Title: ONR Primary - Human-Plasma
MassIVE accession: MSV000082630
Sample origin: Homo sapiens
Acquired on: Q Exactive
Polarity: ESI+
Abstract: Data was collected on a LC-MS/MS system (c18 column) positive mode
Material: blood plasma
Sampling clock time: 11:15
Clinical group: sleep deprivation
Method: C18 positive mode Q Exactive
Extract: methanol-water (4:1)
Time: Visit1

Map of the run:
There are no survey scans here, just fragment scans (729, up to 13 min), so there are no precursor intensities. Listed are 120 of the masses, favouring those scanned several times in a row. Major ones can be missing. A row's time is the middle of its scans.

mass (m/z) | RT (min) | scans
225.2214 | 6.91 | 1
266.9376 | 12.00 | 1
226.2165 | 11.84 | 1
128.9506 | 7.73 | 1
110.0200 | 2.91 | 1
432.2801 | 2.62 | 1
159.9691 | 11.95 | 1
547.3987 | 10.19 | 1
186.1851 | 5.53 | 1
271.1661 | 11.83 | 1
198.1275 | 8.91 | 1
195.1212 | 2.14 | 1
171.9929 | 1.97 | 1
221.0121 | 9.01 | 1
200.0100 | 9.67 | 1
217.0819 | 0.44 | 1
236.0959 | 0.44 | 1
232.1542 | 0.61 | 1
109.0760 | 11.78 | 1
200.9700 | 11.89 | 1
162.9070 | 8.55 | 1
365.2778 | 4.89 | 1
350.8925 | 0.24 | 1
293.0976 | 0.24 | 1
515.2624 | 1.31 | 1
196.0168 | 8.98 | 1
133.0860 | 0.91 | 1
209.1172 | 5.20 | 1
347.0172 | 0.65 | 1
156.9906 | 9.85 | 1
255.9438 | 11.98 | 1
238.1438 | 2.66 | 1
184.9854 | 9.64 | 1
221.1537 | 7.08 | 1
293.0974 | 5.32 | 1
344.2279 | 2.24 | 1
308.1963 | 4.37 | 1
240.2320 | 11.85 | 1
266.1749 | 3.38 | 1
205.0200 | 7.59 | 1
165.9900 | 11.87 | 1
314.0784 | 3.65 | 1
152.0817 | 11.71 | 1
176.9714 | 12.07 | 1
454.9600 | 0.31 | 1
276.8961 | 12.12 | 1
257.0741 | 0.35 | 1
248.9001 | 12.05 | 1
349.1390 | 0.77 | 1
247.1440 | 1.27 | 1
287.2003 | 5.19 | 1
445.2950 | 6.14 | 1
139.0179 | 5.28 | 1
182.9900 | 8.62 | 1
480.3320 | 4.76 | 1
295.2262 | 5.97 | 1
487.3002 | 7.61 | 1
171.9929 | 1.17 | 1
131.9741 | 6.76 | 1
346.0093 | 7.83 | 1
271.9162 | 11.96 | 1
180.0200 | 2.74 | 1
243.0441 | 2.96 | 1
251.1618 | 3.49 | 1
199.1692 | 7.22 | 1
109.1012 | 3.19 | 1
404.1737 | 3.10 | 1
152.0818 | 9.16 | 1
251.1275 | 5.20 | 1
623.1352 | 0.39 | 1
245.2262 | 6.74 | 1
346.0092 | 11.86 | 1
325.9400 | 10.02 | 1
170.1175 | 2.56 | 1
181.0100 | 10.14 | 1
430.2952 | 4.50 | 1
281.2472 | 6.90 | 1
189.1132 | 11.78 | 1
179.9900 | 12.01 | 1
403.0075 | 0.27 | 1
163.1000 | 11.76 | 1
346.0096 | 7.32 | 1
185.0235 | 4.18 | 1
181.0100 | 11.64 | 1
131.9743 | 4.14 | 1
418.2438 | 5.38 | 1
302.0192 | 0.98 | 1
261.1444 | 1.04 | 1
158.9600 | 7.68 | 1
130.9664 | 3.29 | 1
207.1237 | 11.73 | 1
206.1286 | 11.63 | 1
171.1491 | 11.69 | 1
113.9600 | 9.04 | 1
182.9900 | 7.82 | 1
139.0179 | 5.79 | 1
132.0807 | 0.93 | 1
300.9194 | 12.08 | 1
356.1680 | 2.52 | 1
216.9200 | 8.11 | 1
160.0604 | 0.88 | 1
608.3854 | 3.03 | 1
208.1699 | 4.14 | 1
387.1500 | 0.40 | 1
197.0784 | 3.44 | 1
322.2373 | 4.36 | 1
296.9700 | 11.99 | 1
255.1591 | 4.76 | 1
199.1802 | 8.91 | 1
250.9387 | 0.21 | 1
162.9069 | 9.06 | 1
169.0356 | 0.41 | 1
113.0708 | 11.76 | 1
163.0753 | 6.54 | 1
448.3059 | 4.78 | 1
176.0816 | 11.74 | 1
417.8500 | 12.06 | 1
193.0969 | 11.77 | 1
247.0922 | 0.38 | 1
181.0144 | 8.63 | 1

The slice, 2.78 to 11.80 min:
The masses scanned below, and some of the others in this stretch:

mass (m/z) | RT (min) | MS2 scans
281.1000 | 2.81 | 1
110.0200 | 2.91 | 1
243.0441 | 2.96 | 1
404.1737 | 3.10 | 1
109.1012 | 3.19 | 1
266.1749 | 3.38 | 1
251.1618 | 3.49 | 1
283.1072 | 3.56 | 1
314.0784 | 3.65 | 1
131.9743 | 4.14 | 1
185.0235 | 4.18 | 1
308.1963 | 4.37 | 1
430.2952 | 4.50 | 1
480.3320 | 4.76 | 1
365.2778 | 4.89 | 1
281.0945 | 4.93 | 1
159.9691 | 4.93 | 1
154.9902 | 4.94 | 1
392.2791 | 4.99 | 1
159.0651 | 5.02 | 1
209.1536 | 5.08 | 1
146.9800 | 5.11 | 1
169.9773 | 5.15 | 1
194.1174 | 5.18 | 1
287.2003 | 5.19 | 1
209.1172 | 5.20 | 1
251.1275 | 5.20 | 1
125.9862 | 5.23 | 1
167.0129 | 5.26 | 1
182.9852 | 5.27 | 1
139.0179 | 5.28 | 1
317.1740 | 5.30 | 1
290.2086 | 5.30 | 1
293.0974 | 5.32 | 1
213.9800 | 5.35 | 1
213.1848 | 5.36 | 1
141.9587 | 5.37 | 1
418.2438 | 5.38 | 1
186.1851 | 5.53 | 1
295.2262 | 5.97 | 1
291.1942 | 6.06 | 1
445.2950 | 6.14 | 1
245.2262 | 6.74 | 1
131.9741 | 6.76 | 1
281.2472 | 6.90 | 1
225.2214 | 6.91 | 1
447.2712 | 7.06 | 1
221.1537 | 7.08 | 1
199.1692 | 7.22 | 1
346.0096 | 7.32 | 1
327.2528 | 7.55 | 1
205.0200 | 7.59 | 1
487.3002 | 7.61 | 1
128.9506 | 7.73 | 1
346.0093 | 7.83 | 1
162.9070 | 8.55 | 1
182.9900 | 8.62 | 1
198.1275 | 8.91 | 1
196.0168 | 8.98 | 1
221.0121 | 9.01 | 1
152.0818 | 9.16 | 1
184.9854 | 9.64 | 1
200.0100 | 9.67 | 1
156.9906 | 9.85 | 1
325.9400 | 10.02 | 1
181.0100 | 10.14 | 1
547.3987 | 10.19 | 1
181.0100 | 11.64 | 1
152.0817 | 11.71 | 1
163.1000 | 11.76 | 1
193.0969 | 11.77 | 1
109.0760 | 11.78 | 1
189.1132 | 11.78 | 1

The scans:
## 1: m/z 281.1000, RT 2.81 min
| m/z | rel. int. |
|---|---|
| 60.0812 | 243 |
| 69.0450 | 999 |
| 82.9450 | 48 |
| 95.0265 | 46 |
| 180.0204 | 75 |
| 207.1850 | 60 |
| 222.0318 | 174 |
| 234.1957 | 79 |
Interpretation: Low-mass fragments fit 69.0450 C3H5N2+, 60.0812 C3H10N+. No confident formula. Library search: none.

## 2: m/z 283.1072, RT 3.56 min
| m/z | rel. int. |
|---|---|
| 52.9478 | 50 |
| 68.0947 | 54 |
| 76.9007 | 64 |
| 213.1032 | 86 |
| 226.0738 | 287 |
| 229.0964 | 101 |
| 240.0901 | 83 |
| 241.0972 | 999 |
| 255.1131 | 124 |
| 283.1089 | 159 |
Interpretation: Tentative composition C16H15N2O3+. This ion alone may not settle the call. Confidence 0.61.
Assigned peaks: 283.1089 C16H15N2O3+ precursor | 255.1131 C15H15N2O2+ (CO lost) | 241.0972 C14H13N2O2+ (C2H2O lost) | 229.0964 C13H13N2O2+ (C3H2O lost) | 226.0738 C13H10N2O2+•

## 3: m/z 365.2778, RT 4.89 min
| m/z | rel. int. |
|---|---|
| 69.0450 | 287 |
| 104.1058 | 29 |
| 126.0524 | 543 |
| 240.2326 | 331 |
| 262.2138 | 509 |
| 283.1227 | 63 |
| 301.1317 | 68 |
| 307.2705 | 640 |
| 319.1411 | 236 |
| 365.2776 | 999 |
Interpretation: Composition C19H38N2NaO3+; not identified further. Confidence 0.98.
Assigned peaks: 365.2776 C19H38N2NaO3+ precursor | 262.2138 C15H29NNaO+ | 240.2326 C15H30NO+ | 126.0524 C4H9NNaO2+ | 69.0450 C3H5N2+

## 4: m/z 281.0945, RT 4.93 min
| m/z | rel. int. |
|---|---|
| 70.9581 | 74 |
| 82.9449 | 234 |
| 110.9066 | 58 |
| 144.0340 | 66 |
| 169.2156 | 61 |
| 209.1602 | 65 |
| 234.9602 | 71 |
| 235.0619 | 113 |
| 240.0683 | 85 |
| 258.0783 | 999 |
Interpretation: Reads as iron adduct ion (FeC12H21N2O2+). A better scan would help confirm this. Confidence 0.75.

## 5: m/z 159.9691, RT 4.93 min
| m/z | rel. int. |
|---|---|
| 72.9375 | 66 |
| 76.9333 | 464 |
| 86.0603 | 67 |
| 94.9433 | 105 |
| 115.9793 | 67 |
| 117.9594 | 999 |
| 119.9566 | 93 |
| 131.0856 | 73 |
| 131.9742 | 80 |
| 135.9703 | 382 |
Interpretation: Reads as inorganic or metal-containing ion. Confidence 0.80.

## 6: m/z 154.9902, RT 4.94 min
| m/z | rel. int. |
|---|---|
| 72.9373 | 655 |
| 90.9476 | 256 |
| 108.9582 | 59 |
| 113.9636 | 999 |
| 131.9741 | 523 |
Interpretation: Reads as inorganic or metal-containing ion. Confidence 0.80.

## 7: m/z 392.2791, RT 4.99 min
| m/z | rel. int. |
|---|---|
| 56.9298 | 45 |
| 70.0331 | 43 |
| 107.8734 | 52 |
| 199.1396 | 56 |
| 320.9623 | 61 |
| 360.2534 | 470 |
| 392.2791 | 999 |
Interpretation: Tentative composition C23H38NO4+. Confidence 0.86.
Assigned peaks: 392.2791 C23H38NO4+ precursor | 360.2534 C22H34NO3+ (CH4O lost)
Chance of each structure for C23H37NO4 [M+H]+: 0.42 CCN1CC2(C)CCC(OC)C34C5CC6C(OC)CC(O)(C(CC23)C14)C5C6O | 0.58 not listed

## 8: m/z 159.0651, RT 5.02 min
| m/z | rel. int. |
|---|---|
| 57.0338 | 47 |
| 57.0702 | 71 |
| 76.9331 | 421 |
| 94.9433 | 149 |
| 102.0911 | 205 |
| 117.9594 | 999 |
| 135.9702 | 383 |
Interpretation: Reads as inorganic or metal-containing ion. Confidence 0.80.

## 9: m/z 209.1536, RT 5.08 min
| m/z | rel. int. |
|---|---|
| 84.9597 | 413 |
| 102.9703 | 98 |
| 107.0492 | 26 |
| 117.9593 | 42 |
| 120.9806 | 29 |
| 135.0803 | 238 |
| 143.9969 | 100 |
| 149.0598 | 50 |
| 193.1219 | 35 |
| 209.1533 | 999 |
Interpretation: Tentative composition C13H21O2+. A better scan would help confirm this.

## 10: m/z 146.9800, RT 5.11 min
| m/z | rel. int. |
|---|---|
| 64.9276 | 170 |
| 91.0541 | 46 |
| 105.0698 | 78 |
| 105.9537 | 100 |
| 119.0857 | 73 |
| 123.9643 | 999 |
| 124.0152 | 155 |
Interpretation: Reads as inorganic or metal-containing ion. A better scan would help confirm this. Confidence 0.74.

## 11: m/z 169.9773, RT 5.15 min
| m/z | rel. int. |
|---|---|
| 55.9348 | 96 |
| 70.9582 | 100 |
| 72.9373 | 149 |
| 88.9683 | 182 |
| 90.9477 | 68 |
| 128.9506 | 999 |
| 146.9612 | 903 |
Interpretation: Reads as inorganic or metal-containing ion. Confidence 0.80.

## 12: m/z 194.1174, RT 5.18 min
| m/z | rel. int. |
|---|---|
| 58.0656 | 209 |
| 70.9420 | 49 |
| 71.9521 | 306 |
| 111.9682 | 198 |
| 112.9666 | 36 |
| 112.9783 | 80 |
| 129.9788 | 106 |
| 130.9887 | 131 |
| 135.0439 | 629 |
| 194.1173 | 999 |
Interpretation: Likely formula C11H16NO2 ([M]+, ion C11H16NO2+). Confidence 0.81.
Assigned peaks: 194.1173 C11H16NO2+ precursor | 135.0439 C8H7O2+ (C3H9N lost) | 58.0656 C3H8N+
Chance of each structure for C11H16NO2 [M]+: 0.48 (4-carboxyphenyl)methyl-trimethylazanium, C[N+](C)(C)Cc1ccc(C(=O)O)cc1 | 0.03 (3-carboxyphenyl)methyl-trimethylazanium, C[N+](C)(C)Cc1cccc(C(=O)O)c1 | 0.49 not listed

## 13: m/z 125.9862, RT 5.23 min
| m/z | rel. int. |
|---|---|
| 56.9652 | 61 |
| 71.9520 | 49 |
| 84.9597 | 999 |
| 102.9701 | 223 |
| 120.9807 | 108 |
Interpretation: Reads as calcium adduct ion (CaC3H4NO2+). Confidence 0.65.

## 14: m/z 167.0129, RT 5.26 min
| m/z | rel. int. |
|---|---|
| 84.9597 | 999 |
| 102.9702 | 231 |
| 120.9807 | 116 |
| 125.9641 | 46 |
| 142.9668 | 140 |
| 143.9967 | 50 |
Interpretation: Reads as inorganic or metal-containing ion. Confidence 0.80.

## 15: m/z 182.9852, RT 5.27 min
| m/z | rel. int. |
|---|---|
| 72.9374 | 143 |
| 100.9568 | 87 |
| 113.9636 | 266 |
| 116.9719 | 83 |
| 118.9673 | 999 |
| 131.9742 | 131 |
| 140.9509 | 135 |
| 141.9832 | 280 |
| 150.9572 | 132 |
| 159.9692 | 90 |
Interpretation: Reads as inorganic or metal-containing ion. Confidence 0.80.

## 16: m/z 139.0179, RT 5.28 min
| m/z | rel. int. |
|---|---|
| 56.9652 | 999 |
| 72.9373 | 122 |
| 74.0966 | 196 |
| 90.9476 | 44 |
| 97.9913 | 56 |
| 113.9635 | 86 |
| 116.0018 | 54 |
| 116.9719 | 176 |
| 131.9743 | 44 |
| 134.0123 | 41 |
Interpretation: Reads as inorganic or metal-containing ion. Confidence 0.80.

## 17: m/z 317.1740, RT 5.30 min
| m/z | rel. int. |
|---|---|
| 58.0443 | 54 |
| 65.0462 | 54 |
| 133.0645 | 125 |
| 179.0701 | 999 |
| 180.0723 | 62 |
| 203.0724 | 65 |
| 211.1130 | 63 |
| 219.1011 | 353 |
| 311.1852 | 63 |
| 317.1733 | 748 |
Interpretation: Likely formula C19H24O4 ([M+H]+, ion C19H25O4+). Confidence 0.71.
Assigned peaks: 317.1733 C19H25O4+ precursor | 219.1011 C13H15O3+ (C6H10O lost) | 179.0701 C10H11O3+ | 133.0645 C9H9O+

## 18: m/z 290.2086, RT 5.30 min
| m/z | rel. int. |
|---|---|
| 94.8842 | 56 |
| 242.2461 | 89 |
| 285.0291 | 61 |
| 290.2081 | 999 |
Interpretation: Composition C16H29NNaO2+; not identified further. This ion alone may not settle the call.

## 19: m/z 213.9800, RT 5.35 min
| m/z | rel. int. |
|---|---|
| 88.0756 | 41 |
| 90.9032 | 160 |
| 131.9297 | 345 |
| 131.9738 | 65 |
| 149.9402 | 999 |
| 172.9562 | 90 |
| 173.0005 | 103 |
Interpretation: Reads as inorganic or metal-containing ion. Confidence 0.80.

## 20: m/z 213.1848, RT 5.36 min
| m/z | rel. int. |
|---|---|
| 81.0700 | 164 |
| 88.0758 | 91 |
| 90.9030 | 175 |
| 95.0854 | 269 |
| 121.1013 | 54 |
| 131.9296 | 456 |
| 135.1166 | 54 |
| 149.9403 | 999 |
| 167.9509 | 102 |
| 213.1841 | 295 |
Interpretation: Likely formula C13H24O2 ([M+H]+, ion C13H25O2+). Much of the strong signal is not assigned to this ion.

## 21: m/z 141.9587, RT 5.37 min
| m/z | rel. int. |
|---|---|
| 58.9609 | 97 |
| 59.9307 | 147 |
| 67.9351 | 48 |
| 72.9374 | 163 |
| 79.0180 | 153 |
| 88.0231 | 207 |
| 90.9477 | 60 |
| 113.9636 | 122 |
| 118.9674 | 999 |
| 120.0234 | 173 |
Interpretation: Reads as inorganic or metal-containing ion. Confidence 0.80.

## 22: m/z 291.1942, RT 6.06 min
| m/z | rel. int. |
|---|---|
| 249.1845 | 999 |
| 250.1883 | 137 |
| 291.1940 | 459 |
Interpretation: Tentative composition C18H27O3+. A better scan would help confirm this. Confidence 0.83.
Assigned peaks: 291.1940 C18H27O3+ precursor | 249.1845 C16H25O2+ (C2H2O lost)

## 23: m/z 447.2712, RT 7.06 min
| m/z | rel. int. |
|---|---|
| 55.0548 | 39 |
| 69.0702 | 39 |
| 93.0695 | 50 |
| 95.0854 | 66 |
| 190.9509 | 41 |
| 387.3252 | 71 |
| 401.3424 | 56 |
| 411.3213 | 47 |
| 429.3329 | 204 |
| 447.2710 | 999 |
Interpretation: Low-mass fragments fit 95.0854 C7H11+, 93.0695 C7H9+, 69.0702 C5H9+. No confident formula. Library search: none.

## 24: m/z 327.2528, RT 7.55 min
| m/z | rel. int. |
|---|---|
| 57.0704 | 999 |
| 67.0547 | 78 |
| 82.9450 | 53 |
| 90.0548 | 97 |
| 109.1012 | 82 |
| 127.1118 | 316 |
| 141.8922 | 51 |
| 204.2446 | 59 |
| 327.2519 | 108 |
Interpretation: Tentative composition C19H35O4+.
Assigned peaks: 327.2519 C19H35O4+ precursor | 127.1118 C8H15O+ | 109.1012 C8H13+ | 67.0547 C5H7+ | 57.0704 C4H9+

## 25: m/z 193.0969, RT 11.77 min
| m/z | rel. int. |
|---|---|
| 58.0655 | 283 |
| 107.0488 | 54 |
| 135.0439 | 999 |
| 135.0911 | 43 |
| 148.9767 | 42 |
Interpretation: Likely formula C10H12N2O2 ([M+H]+, ion C10H13N2O2+). Confidence 0.76.
Assigned peaks: 135.0911 C8H11N2+ (C2H2O2 lost) | 135.0439 C8H7O2+ (C2H6N2 lost) | 107.0488 C7H7O+ (C3H6N2O lost) | 58.0655 C3H8N+

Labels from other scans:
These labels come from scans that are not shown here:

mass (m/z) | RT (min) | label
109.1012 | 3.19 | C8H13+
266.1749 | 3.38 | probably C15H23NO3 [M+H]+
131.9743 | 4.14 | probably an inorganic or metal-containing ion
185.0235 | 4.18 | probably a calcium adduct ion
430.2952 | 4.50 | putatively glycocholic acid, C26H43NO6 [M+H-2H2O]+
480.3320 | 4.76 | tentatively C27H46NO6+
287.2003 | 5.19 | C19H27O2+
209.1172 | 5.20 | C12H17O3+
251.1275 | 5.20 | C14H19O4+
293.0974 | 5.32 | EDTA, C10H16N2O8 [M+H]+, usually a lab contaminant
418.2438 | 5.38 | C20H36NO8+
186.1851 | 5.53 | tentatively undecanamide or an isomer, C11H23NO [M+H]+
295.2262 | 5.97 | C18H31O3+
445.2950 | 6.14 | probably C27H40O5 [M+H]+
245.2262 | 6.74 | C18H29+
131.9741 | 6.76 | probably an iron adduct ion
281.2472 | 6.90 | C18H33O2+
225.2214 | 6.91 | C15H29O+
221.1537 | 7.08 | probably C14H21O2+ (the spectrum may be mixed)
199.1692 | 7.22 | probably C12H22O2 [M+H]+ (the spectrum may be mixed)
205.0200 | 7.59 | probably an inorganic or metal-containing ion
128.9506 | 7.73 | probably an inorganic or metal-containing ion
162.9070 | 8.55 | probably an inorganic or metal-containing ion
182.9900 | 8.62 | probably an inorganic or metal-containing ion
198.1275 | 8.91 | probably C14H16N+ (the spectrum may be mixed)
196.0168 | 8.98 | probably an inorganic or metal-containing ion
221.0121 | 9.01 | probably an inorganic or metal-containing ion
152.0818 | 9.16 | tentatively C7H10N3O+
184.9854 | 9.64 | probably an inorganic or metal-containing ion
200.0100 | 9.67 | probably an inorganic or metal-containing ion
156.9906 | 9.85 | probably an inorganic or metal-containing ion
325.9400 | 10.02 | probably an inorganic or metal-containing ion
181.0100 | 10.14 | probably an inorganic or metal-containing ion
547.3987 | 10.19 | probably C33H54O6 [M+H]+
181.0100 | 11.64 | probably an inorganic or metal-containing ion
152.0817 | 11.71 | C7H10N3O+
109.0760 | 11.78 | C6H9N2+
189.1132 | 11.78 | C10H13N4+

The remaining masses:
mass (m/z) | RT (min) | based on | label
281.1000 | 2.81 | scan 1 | unknown
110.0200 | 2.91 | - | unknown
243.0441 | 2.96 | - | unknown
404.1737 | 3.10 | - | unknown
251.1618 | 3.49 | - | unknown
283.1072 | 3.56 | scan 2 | tentatively C16H15N2O3+
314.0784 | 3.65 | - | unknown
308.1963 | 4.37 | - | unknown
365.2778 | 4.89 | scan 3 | C19H38N2NaO3+
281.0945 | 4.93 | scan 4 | probably an iron adduct ion
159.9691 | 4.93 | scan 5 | probably an inorganic or metal-containing ion
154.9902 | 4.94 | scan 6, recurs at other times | probably an inorganic or metal-containing ion (perhaps background, or a peak's tail)
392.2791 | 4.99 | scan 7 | tentatively C23H38NO4+
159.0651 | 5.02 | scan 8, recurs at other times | probably an inorganic or metal-containing ion (perhaps background, or a peak's tail)
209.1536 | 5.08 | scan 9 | tentatively C13H21O2+
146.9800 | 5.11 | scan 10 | probably an inorganic or metal-containing ion
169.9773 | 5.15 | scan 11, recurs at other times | probably an inorganic or metal-containing ion (perhaps background, or a peak's tail)
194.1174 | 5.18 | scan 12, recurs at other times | probably C11H16NO2 [M]+ (perhaps background, or a peak's tail)
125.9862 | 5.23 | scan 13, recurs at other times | probably a calcium adduct ion (perhaps background, or a peak's tail)
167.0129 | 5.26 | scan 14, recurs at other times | probably an inorganic or metal-containing ion (perhaps background, or a peak's tail)
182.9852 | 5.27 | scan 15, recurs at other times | probably an inorganic or metal-containing ion (perhaps background, or a peak's tail)
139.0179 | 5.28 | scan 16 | probably an inorganic or metal-containing ion
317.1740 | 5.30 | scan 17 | probably C19H24O4 [M+H]+
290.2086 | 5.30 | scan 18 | probably C16H29NNaO2+
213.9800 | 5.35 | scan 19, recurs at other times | probably an inorganic or metal-containing ion (perhaps background, or a peak's tail)
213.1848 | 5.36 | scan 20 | probably C13H24O2 [M+H]+ (the spectrum may be mixed)
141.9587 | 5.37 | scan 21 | probably an inorganic or metal-containing ion
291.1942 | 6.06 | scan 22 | tentatively C18H27O3+
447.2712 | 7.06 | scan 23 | unknown
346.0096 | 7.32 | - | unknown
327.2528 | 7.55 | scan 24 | tentatively C19H35O4+
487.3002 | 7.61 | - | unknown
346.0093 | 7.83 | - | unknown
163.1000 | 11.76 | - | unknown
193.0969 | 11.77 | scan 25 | probably C10H12N2O2 [M+H]+